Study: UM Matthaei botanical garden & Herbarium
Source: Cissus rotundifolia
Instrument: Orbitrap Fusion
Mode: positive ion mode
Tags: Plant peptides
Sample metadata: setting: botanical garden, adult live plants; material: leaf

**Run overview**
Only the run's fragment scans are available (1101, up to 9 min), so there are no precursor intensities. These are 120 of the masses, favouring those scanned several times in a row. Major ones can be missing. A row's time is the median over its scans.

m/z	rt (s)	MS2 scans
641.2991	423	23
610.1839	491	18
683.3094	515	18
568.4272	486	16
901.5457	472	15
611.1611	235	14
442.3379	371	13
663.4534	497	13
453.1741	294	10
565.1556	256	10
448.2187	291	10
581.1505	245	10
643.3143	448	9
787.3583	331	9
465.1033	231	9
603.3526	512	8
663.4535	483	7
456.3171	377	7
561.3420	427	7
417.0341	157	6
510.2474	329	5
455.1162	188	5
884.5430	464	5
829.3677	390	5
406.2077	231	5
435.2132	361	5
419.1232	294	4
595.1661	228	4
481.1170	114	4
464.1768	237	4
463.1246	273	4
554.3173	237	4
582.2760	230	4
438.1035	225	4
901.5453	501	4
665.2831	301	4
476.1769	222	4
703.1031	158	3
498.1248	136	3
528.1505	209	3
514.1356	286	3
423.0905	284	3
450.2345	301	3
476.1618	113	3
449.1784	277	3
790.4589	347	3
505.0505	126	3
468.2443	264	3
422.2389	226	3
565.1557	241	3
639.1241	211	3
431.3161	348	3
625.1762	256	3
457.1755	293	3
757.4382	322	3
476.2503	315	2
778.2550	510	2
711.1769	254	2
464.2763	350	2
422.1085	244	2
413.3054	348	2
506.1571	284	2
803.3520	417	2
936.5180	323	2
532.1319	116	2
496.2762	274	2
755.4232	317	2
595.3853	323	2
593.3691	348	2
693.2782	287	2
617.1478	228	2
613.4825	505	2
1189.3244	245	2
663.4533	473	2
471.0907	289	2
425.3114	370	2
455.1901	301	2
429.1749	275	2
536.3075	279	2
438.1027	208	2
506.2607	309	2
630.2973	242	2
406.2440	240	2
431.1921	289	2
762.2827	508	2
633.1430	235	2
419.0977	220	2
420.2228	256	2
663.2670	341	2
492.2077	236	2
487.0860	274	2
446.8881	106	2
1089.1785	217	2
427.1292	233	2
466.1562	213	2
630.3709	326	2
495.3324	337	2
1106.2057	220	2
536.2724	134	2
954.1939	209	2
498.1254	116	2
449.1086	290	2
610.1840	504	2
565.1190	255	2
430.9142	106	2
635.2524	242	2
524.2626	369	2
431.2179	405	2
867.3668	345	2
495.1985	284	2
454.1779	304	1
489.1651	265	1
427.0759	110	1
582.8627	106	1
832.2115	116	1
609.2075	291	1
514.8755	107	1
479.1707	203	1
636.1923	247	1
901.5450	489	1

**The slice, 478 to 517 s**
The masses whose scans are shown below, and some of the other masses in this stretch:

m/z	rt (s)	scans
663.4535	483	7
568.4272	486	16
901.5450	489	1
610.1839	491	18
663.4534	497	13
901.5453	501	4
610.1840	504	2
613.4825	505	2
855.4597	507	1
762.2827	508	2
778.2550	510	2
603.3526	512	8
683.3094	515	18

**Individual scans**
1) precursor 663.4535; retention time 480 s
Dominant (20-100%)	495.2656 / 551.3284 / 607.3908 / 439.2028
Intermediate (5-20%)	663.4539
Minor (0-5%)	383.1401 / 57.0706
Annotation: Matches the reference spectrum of Tris(2,4-di-tert-butylphenyl)phosphate. Formula C42H63O4P, ion [M+H]+, structure CC(C)(C)c1ccc(OP(=O)(Oc2ccc(C(C)(C)C)cc2C(C)(C)C)Oc2ccc(C(C)(C)C)cc2C(C)(C)C)c(C(C)(C)C)c1.
Peak assignments:
- 663.4539 C42H64O4P+ precursor
- 607.3908 C38H56O4P+
- 551.3284 C34H48O4P+
- 495.2656 C30H40O4P+
- 439.2028 C26H32O4P+
- 383.1401 C22H24O4P+

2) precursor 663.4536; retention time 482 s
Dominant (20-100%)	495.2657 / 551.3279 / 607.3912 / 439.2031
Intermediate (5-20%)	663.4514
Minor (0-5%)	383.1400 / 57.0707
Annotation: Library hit: Tris(2,4-di-tert-butylphenyl)phosphate; C42H63O4P; [M+H]+; CC(C)(C)c1ccc(OP(=O)(Oc2ccc(C(C)(C)C)cc2C(C)(C)C)Oc2ccc(C(C)(C)C)cc2C(C)(C)C)c(C(C)(C)C)c1. No standard was run, so an isomer is possible. Compound class: Organic acids and derivatives > Organic phosphoric acids and derivatives.
Peak assignments:
- 663.4514 C42H64O4P+ precursor
- 607.3912 C38H56O4P+
- 551.3279 C34H48O4P+
- 495.2657 C30H40O4P+
- 439.2031 C26H32O4P+
- 383.1400 C22H24O4P+

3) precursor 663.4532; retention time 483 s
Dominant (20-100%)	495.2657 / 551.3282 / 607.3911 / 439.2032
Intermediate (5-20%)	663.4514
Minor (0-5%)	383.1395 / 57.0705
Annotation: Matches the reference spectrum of Tris(2,4-di-tert-butylphenyl)phosphate. Formula C42H63O4P, ion [M+H]+, structure CC(C)(C)c1ccc(OP(=O)(Oc2ccc(C(C)(C)C)cc2C(C)(C)C)Oc2ccc(C(C)(C)C)cc2C(C)(C)C)c(C(C)(C)C)c1. Isomers are not excluded.
Peak assignments:
- 663.4514 C42H64O4P+ precursor
- 607.3911 C38H56O4P+
- 551.3282 C34H48O4P+
- 495.2657 C30H40O4P+
- 439.2032 C26H32O4P+
- 383.1395 C22H24O4P+

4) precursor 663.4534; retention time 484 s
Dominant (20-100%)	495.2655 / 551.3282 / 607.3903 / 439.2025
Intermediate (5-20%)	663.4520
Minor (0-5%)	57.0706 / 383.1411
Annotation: Putatively Tris(2,4-di-tert-butylphenyl)phosphate (C42H63O4P, [M+H]+): CC(C)(C)c1ccc(OP(=O)(Oc2ccc(C(C)(C)C)cc2C(C)(C)C)Oc2ccc(C(C)(C)C)cc2C(C)(C)C)c(C(C)(C)C)c1 Isomers are not excluded.
Peak assignments:
- 663.4520 C42H64O4P+ precursor
- 607.3903 C38H56O4P+
- 551.3282 C34H48O4P+
- 495.2655 C30H40O4P+
- 439.2025 C26H32O4P+
- 383.1411 C22H24O4P+

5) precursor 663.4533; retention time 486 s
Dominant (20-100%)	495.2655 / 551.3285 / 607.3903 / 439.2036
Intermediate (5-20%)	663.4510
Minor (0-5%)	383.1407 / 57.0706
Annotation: [M+H]+ of Tris(2,4-di-tert-butylphenyl)phosphate (C42H63O4P); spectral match. CC(C)(C)c1ccc(OP(=O)(Oc2ccc(C(C)(C)C)cc2C(C)(C)C)Oc2ccc(C(C)(C)C)cc2C(C)(C)C)c(C(C)(C)C)c1 A positional isomer or stereoisomer could give the same spectrum.
Peak assignments:
- 663.4510 C42H64O4P+ precursor
- 607.3903 C38H56O4P+
- 551.3285 C34H48O4P+
- 495.2655 C30H40O4P+
- 439.2036 C26H32O4P+
- 383.1407 C22H24O4P+

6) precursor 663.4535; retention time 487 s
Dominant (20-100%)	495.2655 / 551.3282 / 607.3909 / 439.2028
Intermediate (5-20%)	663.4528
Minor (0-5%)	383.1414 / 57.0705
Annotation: C42H63O4P, seen as [M+H]+. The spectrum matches Tris(2,4-di-tert-butylphenyl)phosphate, CC(C)(C)c1ccc(OP(=O)(Oc2ccc(C(C)(C)C)cc2C(C)(C)C)Oc2ccc(C(C)(C)C)cc2C(C)(C)C)c(C(C)(C)C)c1 (MSI level 2).
Peak assignments:
- 663.4528 C42H64O4P+ precursor
- 607.3909 C38H56O4P+
- 551.3282 C34H48O4P+
- 495.2655 C30H40O4P+
- 439.2028 C26H32O4P+
- 383.1414 C22H24O4P+

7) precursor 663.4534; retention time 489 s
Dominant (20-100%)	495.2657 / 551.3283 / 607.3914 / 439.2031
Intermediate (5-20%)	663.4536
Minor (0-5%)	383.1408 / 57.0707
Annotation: Putatively Tris(2,4-di-tert-butylphenyl)phosphate (C42H63O4P, [M+H]+): CC(C)(C)c1cc(C(C)(C)C)ccc1OP(=O)(Oc1ccc(C(C)(C)C)cc1C(C)(C)C)Oc1ccc(C(C)(C)C)cc1C(C)(C)C. Compound class: Organic phosphoric acids and derivatives.
Peak assignments:
- 663.4536 C42H64O4P+ precursor
- 607.3914 C38H56O4P+
- 551.3283 C34H48O4P+
- 495.2657 C30H40O4P+
- 439.2031 C26H32O4P+
- 383.1408 C22H24O4P+

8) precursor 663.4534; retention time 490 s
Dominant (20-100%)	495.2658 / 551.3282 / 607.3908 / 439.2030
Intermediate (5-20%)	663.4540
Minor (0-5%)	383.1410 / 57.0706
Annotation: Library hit: Tris(2,4-di-tert-butylphenyl)phosphate; C42H63O4P; [M+H]+; CC(C)(C)c1ccc(OP(=O)(Oc2ccc(C(C)(C)C)cc2C(C)(C)C)Oc2ccc(C(C)(C)C)cc2C(C)(C)C)c(C(C)(C)C)c1.
Peak assignments:
- 663.4540 C42H64O4P+ precursor
- 607.3908 C38H56O4P+
- 551.3282 C34H48O4P+
- 495.2658 C30H40O4P+
- 439.2030 C26H32O4P+
- 383.1410 C22H24O4P+

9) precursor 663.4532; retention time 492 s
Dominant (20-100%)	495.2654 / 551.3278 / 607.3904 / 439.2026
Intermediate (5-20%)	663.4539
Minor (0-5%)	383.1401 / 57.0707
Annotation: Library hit: Tris(2,4-di-tert-butylphenyl)phosphate; C42H63O4P; [M+H]+; CC(C)(C)c1ccc(OP(=O)(Oc2ccc(C(C)(C)C)cc2C(C)(C)C)Oc2ccc(C(C)(C)C)cc2C(C)(C)C)c(C(C)(C)C)c1. Isomers are not excluded. Belongs to Organic phosphoric acids and derivatives.
Peak assignments:
- 663.4539 C42H64O4P+ precursor
- 607.3904 C38H56O4P+
- 551.3278 C34H48O4P+
- 495.2654 C30H40O4P+
- 439.2026 C26H32O4P+
- 383.1401 C22H24O4P+

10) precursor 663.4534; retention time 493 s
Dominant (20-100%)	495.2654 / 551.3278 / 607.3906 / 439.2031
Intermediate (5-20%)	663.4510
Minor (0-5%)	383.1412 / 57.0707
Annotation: Tris(2,4-di-tert-butylphenyl)phosphate, C42H63O4P, [M+H]+, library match (level 2). SMILES CC(C)(C)c1ccc(OP(=O)(Oc2ccc(C(C)(C)C)cc2C(C)(C)C)Oc2ccc(C(C)(C)C)cc2C(C)(C)C)c(C(C)(C)C)c1. (Organic acids and derivatives > Organic phosphoric acids and derivatives).
Peak assignments:
- 663.4510 C42H64O4P+ precursor
- 607.3906 C38H56O4P+
- 551.3278 C34H48O4P+
- 495.2654 C30H40O4P+
- 439.2031 C26H32O4P+
- 383.1412 C22H24O4P+

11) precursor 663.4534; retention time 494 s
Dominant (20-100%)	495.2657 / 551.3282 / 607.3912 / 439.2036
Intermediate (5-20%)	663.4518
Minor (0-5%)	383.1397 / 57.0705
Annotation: Tris(2,4-di-tert-butylphenyl)phosphate, C42H63O4P, [M+H]+, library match (level 2). SMILES CC(C)(C)c1ccc(OP(=O)(Oc2ccc(C(C)(C)C)cc2C(C)(C)C)Oc2ccc(C(C)(C)C)cc2C(C)(C)C)c(C(C)(C)C)c1. (Organic acids and derivatives / Organic phosphoric acids and derivatives).
Peak assignments:
- 663.4518 C42H64O4P+ precursor
- 607.3912 C38H56O4P+
- 551.3282 C34H48O4P+
- 495.2657 C30H40O4P+
- 439.2036 C26H32O4P+
- 383.1397 C22H24O4P+

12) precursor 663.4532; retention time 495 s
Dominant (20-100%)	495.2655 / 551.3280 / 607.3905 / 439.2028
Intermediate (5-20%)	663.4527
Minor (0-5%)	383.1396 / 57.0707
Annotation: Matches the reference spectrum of Tris(2,4-di-tert-butylphenyl)phosphate. Formula C42H63O4P, ion [M+H]+, structure CC(C)(C)c1ccc(OP(=O)(Oc2ccc(C(C)(C)C)cc2C(C)(C)C)Oc2ccc(C(C)(C)C)cc2C(C)(C)C)c(C(C)(C)C)c1. Regioisomers cannot be ruled out by MS2.
Peak assignments:
- 663.4527 C42H64O4P+ precursor
- 607.3905 C38H56O4P+
- 551.3280 C34H48O4P+
- 495.2655 C30H40O4P+
- 439.2028 C26H32O4P+
- 383.1396 C22H24O4P+

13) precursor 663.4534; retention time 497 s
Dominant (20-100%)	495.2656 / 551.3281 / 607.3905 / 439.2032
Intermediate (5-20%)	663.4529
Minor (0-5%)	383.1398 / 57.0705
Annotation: [M+H]+, C42H63O4P, CC(C)(C)c1ccc(OP(=O)(Oc2ccc(C(C)(C)C)cc2C(C)(C)C)Oc2ccc(C(C)(C)C)cc2C(C)(C)C)c(C(C)(C)C)c1, Tris(2,4-di-tert-butylphenyl)phosphate [level 2] Stereochemistry is not determined.
Peak assignments:
- 663.4529 C42H64O4P+ precursor
- 607.3905 C38H56O4P+
- 551.3281 C34H48O4P+
- 495.2656 C30H40O4P+
- 439.2032 C26H32O4P+
- 383.1398 C22H24O4P+

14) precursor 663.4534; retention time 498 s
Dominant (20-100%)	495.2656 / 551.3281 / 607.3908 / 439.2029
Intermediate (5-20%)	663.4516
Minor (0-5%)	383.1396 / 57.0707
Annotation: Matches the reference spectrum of Tris(2,4-di-tert-butylphenyl)phosphate. Formula C42H63O4P, ion [M+H]+, structure CC(C)(C)c1ccc(OP(=O)(Oc2ccc(C(C)(C)C)cc2C(C)(C)C)Oc2ccc(C(C)(C)C)cc2C(C)(C)C)c(C(C)(C)C)c1. Regioisomers cannot be ruled out by MS2. Belongs to Organic acids and derivatives > Organic phosphoric acids and derivatives.
Peak assignments:
- 663.4516 C42H64O4P+ precursor
- 607.3908 C38H56O4P+
- 551.3281 C34H48O4P+
- 495.2656 C30H40O4P+
- 439.2029 C26H32O4P+
- 383.1396 C22H24O4P+

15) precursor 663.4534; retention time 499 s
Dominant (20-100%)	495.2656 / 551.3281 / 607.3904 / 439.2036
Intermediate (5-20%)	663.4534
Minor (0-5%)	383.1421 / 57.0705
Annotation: Neutral formula C42H63O4P ([M+H]+); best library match Tris(2,4-di-tert-butylphenyl)phosphate, SMILES CC(C)(C)c1ccc(OP(=O)(Oc2ccc(C(C)(C)C)cc2C(C)(C)C)Oc2ccc(C(C)(C)C)cc2C(C)(C)C)c(C(C)(C)C)c1. Compound class: Organic acids and derivatives / Organic phosphoric acids and derivatives.
Peak assignments:
- 663.4534 C42H64O4P+ precursor
- 607.3904 C38H56O4P+
- 551.3281 C34H48O4P+
- 495.2656 C30H40O4P+
- 439.2036 C26H32O4P+
- 383.1421 C22H24O4P+

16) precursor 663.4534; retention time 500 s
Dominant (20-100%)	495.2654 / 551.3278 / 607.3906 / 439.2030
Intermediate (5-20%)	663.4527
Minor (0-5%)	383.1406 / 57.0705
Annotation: C42H63O4P, seen as [M+H]+. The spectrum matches Tris(2,4-di-tert-butylphenyl)phosphate, CC(C)(C)c1ccc(OP(=O)(Oc2ccc(C(C)(C)C)cc2C(C)(C)C)Oc2ccc(C(C)(C)C)cc2C(C)(C)C)c(C(C)(C)C)c1 (MSI level 2). No standard was run, so an isomer is possible. Compound class: Organic acids and derivatives / Organic phosphoric acids and derivatives.
Peak assignments:
- 663.4527 C42H64O4P+ precursor
- 607.3906 C38H56O4P+
- 551.3278 C34H48O4P+
- 495.2654 C30H40O4P+
- 439.2030 C26H32O4P+
- 383.1406 C22H24O4P+

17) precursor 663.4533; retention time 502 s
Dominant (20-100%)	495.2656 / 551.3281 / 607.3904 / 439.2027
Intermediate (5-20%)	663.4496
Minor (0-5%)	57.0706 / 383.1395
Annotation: Neutral formula C42H63O4P ([M+H]+); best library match Tris(2,4-di-tert-butylphenyl)phosphate, SMILES CC(C)(C)c1ccc(OP(=O)(Oc2ccc(C(C)(C)C)cc2C(C)(C)C)Oc2ccc(C(C)(C)C)cc2C(C)(C)C)c(C(C)(C)C)c1.
Peak assignments:
- 663.4496 C42H64O4P+ precursor
- 607.3904 C38H56O4P+
- 551.3281 C34H48O4P+
- 495.2656 C30H40O4P+
- 439.2027 C26H32O4P+
- 383.1395 C22H24O4P+

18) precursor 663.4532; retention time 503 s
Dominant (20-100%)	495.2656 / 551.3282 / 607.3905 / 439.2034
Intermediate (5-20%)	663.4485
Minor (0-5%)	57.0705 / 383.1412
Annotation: Neutral formula C42H63O4P ([M+H]+); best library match Tris(2,4-di-tert-butylphenyl)phosphate, SMILES c1cc(C(C)(C)C)cc(C(C)(C)C)c1OP(=O)(Oc1ccc(C(C)(C)C)cc1C(C)(C)C)Oc1ccc(C(C)(C)C)cc1C(C)(C)C.
Peak assignments:
- 663.4485 C42H64O4P+ precursor
- 607.3905 C38H56O4P+
- 551.3282 C34H48O4P+
- 495.2656 C30H40O4P+
- 439.2034 C26H32O4P+
- 383.1412 C22H24O4P+

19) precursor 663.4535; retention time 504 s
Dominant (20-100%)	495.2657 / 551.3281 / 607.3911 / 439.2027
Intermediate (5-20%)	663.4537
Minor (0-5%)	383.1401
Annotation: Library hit: Tris(2,4-di-tert-butylphenyl)phosphate; C42H63O4P; [M+H]+; CC(C)(C)c1ccc(OP(=O)(Oc2ccc(C(C)(C)C)cc2C(C)(C)C)Oc2ccc(C(C)(C)C)cc2C(C)(C)C)c(C(C)(C)C)c1.
Peak assignments:
- 663.4537 C42H64O4P+ precursor
- 607.3911 C38H56O4P+
- 551.3281 C34H48O4P+
- 495.2657 C30H40O4P+
- 439.2027 C26H32O4P+
- 383.1401 C22H24O4P+

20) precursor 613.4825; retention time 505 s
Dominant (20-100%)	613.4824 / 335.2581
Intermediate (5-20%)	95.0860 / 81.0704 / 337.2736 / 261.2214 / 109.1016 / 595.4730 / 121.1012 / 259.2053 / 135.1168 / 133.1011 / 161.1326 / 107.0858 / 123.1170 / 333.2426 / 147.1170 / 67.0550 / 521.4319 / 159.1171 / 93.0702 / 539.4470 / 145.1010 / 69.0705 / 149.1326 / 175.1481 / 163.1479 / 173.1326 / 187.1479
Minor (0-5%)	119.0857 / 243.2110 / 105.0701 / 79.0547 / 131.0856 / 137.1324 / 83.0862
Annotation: Ion formula C39H65O5+; adduct and structure open. Class: Glycerolipids.
Peak assignments:
- 613.4824 C39H65O5+ precursor
- 595.4730 C39H63O4+
- 539.4470 C36H59O3+
- 337.2736 C21H37O3+
- 335.2581 C21H35O3+
- 333.2426 C21H33O3+
- 261.2214 C18H29O+
- 259.2053 C18H27O+
- 243.2110 C18H27+
- 187.1479 C14H19+
- 175.1481 C13H19+
- 173.1326 C13H17+
- 163.1479 C12H19+
- 161.1326 C12H17+
- 159.1171 C12H15+
- 149.1326 C11H17+
- 147.1170 C11H15+
- 145.1010 C11H13+
- 137.1324 C10H17+
- 135.1168 C10H15+
- 133.1011 C10H13+
- 131.0856 C10H11+
- 123.1170 C9H15+
- 121.1012 C9H13+
- 119.0857 C9H11+
- 109.1016 C8H13+
- 107.0858 C8H11+
- 105.0701 C8H9+
- 95.0860 C7H11+
- 93.0702 C7H9+
- 83.0862 C6H11+
- 81.0704 C6H9+
- 79.0547 C6H7+
- 69.0705 C5H9+
- 67.0550 C5H7+

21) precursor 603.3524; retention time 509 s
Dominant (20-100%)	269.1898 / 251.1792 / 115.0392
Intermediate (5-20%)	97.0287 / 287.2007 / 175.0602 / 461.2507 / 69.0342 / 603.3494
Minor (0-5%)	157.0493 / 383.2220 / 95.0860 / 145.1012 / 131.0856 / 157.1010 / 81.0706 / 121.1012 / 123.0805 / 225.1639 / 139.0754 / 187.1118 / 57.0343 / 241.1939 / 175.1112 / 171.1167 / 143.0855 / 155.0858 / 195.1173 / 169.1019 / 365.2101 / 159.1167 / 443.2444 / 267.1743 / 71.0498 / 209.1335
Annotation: Likely formula C34H50O9 ([M+H]+, ion C34H51O9+). Class: Steroids and steroid derivatives.
Possible structures for C34H50O9 [M+H]+ (probability):
- 15% C=C1CCC2(OC1)OC1CC3C4CC=C5CC(O)CC(OC6OCC(O)C(OC(C)=O)C6O)C5(C)C4CCC3(C)C1C2C (in silico)
- 5% C=C1CCC2(OC1)OC1CC3C4CC=C5CC(OC6OCC(O)C(OC(C)=O)C6O)CC(O)C5(C)C4CCC3(C)C1C2C (in silico)
- 80% other
Peak assignments:
- 603.3494 C34H51O9+ precursor
- 383.2220 C24H31O4+
- 287.2007 C19H27O2+
- 269.1898 C19H25O+
- 251.1792 C19H23+
- 175.0602 C7H11O5+
- 157.0493 C7H9O4+
- 145.1012 C11H13+
- 131.0856 C10H11+
- 115.0392 C5H7O3+
- 97.0287 C5H5O2+
- 95.0860 C7H11+
- 69.0342 C4H5O+

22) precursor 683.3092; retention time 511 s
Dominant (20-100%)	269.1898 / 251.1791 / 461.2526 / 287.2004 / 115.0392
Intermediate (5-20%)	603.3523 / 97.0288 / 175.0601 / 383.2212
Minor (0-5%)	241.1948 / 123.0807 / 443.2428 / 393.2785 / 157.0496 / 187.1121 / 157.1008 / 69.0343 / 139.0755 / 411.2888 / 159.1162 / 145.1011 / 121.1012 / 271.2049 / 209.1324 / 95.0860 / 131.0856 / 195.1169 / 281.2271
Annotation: Tentative composition C34H51O12S+.
Peak assignments:
- 603.3523 C34H51O9+
- 461.2526 C26H37O7+
- 383.2212 C24H31O4+
- 287.2004 C19H27O2+
- 269.1898 C19H25O+
- 251.1791 C19H23+
- 241.1948 C18H25+
- 175.0601 C7H11O5+
- 123.0807 C8H11O+
- 115.0392 C5H7O3+
- 97.0288 C5H5O2+

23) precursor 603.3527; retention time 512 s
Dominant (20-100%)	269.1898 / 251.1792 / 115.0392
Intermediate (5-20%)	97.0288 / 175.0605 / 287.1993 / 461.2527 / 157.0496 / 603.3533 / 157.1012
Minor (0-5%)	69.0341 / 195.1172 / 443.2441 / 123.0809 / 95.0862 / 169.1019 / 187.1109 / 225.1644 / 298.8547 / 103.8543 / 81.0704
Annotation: Likely formula C34H50O9 ([M+H]+, ion C34H51O9+).
Possible structures for C34H50O9 [M+H]+ (probability):
- 15% C=C1CCC2(OC1)OC1CC3C4CC=C5CC(O)CC(OC6OCC(O)C(OC(C)=O)C6O)C5(C)C4CCC3(C)C1C2C (in silico)
- 5% C=C1CCC2(OC1)OC1CC3C4CC=C5CC(OC6OCC(O)C(OC(C)=O)C6O)CC(O)C5(C)C4CCC3(C)C1C2C (in silico)
- 80% other
Peak assignments:
- 603.3533 C34H51O9+ precursor
- 461.2527 C26H37O7+
- 443.2441 C26H35O6+
- 269.1898 C19H25O+
- 251.1792 C19H23+
- 195.1172 C15H15+
- 175.0605 C7H11O5+
- 157.1012 C12H13+
- 157.0496 C7H9O4+
- 115.0392 C5H7O3+
- 97.0288 C5H5O2+
- 69.0341 C4H5O+

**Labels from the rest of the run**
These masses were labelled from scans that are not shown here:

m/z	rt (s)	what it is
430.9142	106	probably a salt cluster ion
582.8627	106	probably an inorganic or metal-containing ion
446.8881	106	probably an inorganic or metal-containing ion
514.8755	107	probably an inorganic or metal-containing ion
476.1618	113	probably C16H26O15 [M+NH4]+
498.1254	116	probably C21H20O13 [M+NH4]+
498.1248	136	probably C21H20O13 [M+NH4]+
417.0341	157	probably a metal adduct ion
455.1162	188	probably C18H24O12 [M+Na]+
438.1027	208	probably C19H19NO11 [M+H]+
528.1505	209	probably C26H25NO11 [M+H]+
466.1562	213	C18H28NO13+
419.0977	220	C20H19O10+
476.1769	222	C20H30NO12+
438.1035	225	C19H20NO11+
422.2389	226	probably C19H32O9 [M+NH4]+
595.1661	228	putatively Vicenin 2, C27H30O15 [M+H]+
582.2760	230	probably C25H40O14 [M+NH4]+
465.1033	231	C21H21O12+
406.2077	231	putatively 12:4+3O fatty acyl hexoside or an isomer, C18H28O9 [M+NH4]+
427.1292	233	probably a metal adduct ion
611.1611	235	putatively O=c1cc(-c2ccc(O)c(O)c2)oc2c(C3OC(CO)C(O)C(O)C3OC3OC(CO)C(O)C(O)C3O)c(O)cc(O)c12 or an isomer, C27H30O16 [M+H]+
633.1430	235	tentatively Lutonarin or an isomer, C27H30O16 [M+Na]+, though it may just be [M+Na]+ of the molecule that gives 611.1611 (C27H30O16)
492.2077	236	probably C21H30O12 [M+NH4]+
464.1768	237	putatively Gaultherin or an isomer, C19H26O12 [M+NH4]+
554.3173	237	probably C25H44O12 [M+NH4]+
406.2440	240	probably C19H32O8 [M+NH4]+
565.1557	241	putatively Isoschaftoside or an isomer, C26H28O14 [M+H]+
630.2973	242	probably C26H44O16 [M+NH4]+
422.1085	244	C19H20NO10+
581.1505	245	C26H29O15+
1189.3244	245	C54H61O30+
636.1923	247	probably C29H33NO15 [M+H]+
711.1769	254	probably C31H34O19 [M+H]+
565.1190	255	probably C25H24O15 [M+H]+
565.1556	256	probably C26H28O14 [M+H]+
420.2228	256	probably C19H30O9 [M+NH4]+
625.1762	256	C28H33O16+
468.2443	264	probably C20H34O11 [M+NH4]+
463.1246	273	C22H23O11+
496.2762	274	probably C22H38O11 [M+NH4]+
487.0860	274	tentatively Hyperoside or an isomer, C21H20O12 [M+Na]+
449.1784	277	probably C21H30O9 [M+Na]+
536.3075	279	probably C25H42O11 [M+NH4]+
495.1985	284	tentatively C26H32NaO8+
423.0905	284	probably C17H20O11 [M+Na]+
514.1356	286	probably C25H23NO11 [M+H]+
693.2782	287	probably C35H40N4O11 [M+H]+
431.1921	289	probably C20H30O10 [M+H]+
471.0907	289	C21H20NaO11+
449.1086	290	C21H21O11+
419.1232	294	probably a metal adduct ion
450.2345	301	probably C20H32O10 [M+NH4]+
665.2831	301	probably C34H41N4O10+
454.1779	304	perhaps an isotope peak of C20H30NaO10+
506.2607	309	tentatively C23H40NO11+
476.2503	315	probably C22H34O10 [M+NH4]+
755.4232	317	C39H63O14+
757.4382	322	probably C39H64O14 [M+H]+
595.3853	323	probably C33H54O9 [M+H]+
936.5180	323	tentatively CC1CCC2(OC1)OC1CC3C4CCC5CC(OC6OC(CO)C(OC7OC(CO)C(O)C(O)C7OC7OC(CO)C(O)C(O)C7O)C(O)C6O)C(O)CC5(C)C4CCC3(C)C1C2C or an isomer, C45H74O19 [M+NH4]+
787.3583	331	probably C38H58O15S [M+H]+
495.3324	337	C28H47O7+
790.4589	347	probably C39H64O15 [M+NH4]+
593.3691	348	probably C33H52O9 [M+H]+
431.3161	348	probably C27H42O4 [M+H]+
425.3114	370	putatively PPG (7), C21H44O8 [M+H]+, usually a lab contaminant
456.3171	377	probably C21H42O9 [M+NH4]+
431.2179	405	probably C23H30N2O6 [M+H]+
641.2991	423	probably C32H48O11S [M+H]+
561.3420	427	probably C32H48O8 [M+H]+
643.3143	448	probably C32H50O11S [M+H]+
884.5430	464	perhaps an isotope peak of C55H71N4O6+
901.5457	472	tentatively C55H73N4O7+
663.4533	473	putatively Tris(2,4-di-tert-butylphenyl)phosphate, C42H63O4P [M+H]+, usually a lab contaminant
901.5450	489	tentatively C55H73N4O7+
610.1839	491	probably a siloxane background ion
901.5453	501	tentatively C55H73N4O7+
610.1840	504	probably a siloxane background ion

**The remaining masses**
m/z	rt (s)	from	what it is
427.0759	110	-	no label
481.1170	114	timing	probably [M+Na]+ of the molecule that gives 476.1618 (C16H26O15)
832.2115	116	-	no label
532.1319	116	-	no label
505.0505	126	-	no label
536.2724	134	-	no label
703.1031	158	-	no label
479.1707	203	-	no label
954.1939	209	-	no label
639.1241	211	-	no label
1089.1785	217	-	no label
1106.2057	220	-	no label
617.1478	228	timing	probably [M+Na]+ of the molecule that gives 595.1661 (putatively Vicenin 2)
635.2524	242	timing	probably [M+Na]+ of the molecule that gives 630.2973 (C26H44O16)
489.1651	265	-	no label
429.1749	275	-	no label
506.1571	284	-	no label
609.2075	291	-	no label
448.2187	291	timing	probably [M+NH4]+ of the molecule that gives 431.1921 (C20H30O10)
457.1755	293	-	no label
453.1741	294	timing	probably [M+Na]+ of the molecule that gives 431.1921 (C20H30O10)
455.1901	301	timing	probably [M+Na]+ of the molecule that gives 450.2345 (C20H32O10)
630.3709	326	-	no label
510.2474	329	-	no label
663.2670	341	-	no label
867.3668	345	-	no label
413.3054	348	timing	probably [M+H-H2O]+ of the molecule that gives 431.3161 (C27H42O4)
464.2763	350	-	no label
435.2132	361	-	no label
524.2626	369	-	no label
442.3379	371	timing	probably [M+NH4]+ of the molecule that gives 425.3114 (putatively PPG (7)), usually a lab contaminant
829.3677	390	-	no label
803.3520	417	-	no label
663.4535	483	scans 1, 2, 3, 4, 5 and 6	putatively Tris(2,4-di-tert-butylphenyl)phosphate, C42H63O4P [M+H]+, usually a lab contaminant
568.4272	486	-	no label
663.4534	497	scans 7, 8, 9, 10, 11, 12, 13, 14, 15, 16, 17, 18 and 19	putatively Tris(2,4-di-tert-butylphenyl)phosphate, C42H63O4P [M+H]+, usually a lab contaminant
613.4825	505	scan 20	C39H65O5+
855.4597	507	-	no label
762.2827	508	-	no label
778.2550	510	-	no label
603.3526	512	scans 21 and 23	probably C34H50O9 [M+H]+
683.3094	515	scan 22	tentatively C34H51O12S+

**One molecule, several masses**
- At 113 s, 2 masses probably come from one molecule, C16H26O15: 476.1618 [M+NH4]+ and 481.1170 [M+Na]+.
- At 228 s, 2 masses probably come from one molecule, putatively Vicenin 2 (C27H30O15): 595.1661 [M+H]+ and 617.1478 [M+Na]+.
- At 242 s, 2 masses probably come from one molecule, C26H44O16: 630.2973 [M+NH4]+ and 635.2524 [M+Na]+.
- At 289 s, 3 masses probably come from one molecule, C20H30O10: 431.1921 [M+H]+, 453.1741 [M+Na]+ and 448.2187 [M+NH4]+.
- At 301 s, 2 masses probably come from one molecule, C20H32O10: 450.2345 [M+NH4]+ and 455.1901 [M+Na]+.
- At 348 s, 2 masses probably come from one molecule, C27H42O4: 431.3161 [M+H]+ and 413.3054 [M+H-H2O]+.
- At 370 s, 2 masses probably come from one molecule, putatively PPG (7) (C21H44O8), usually a lab contaminant: 425.3114 [M+H]+ and 442.3379 [M+NH4]+.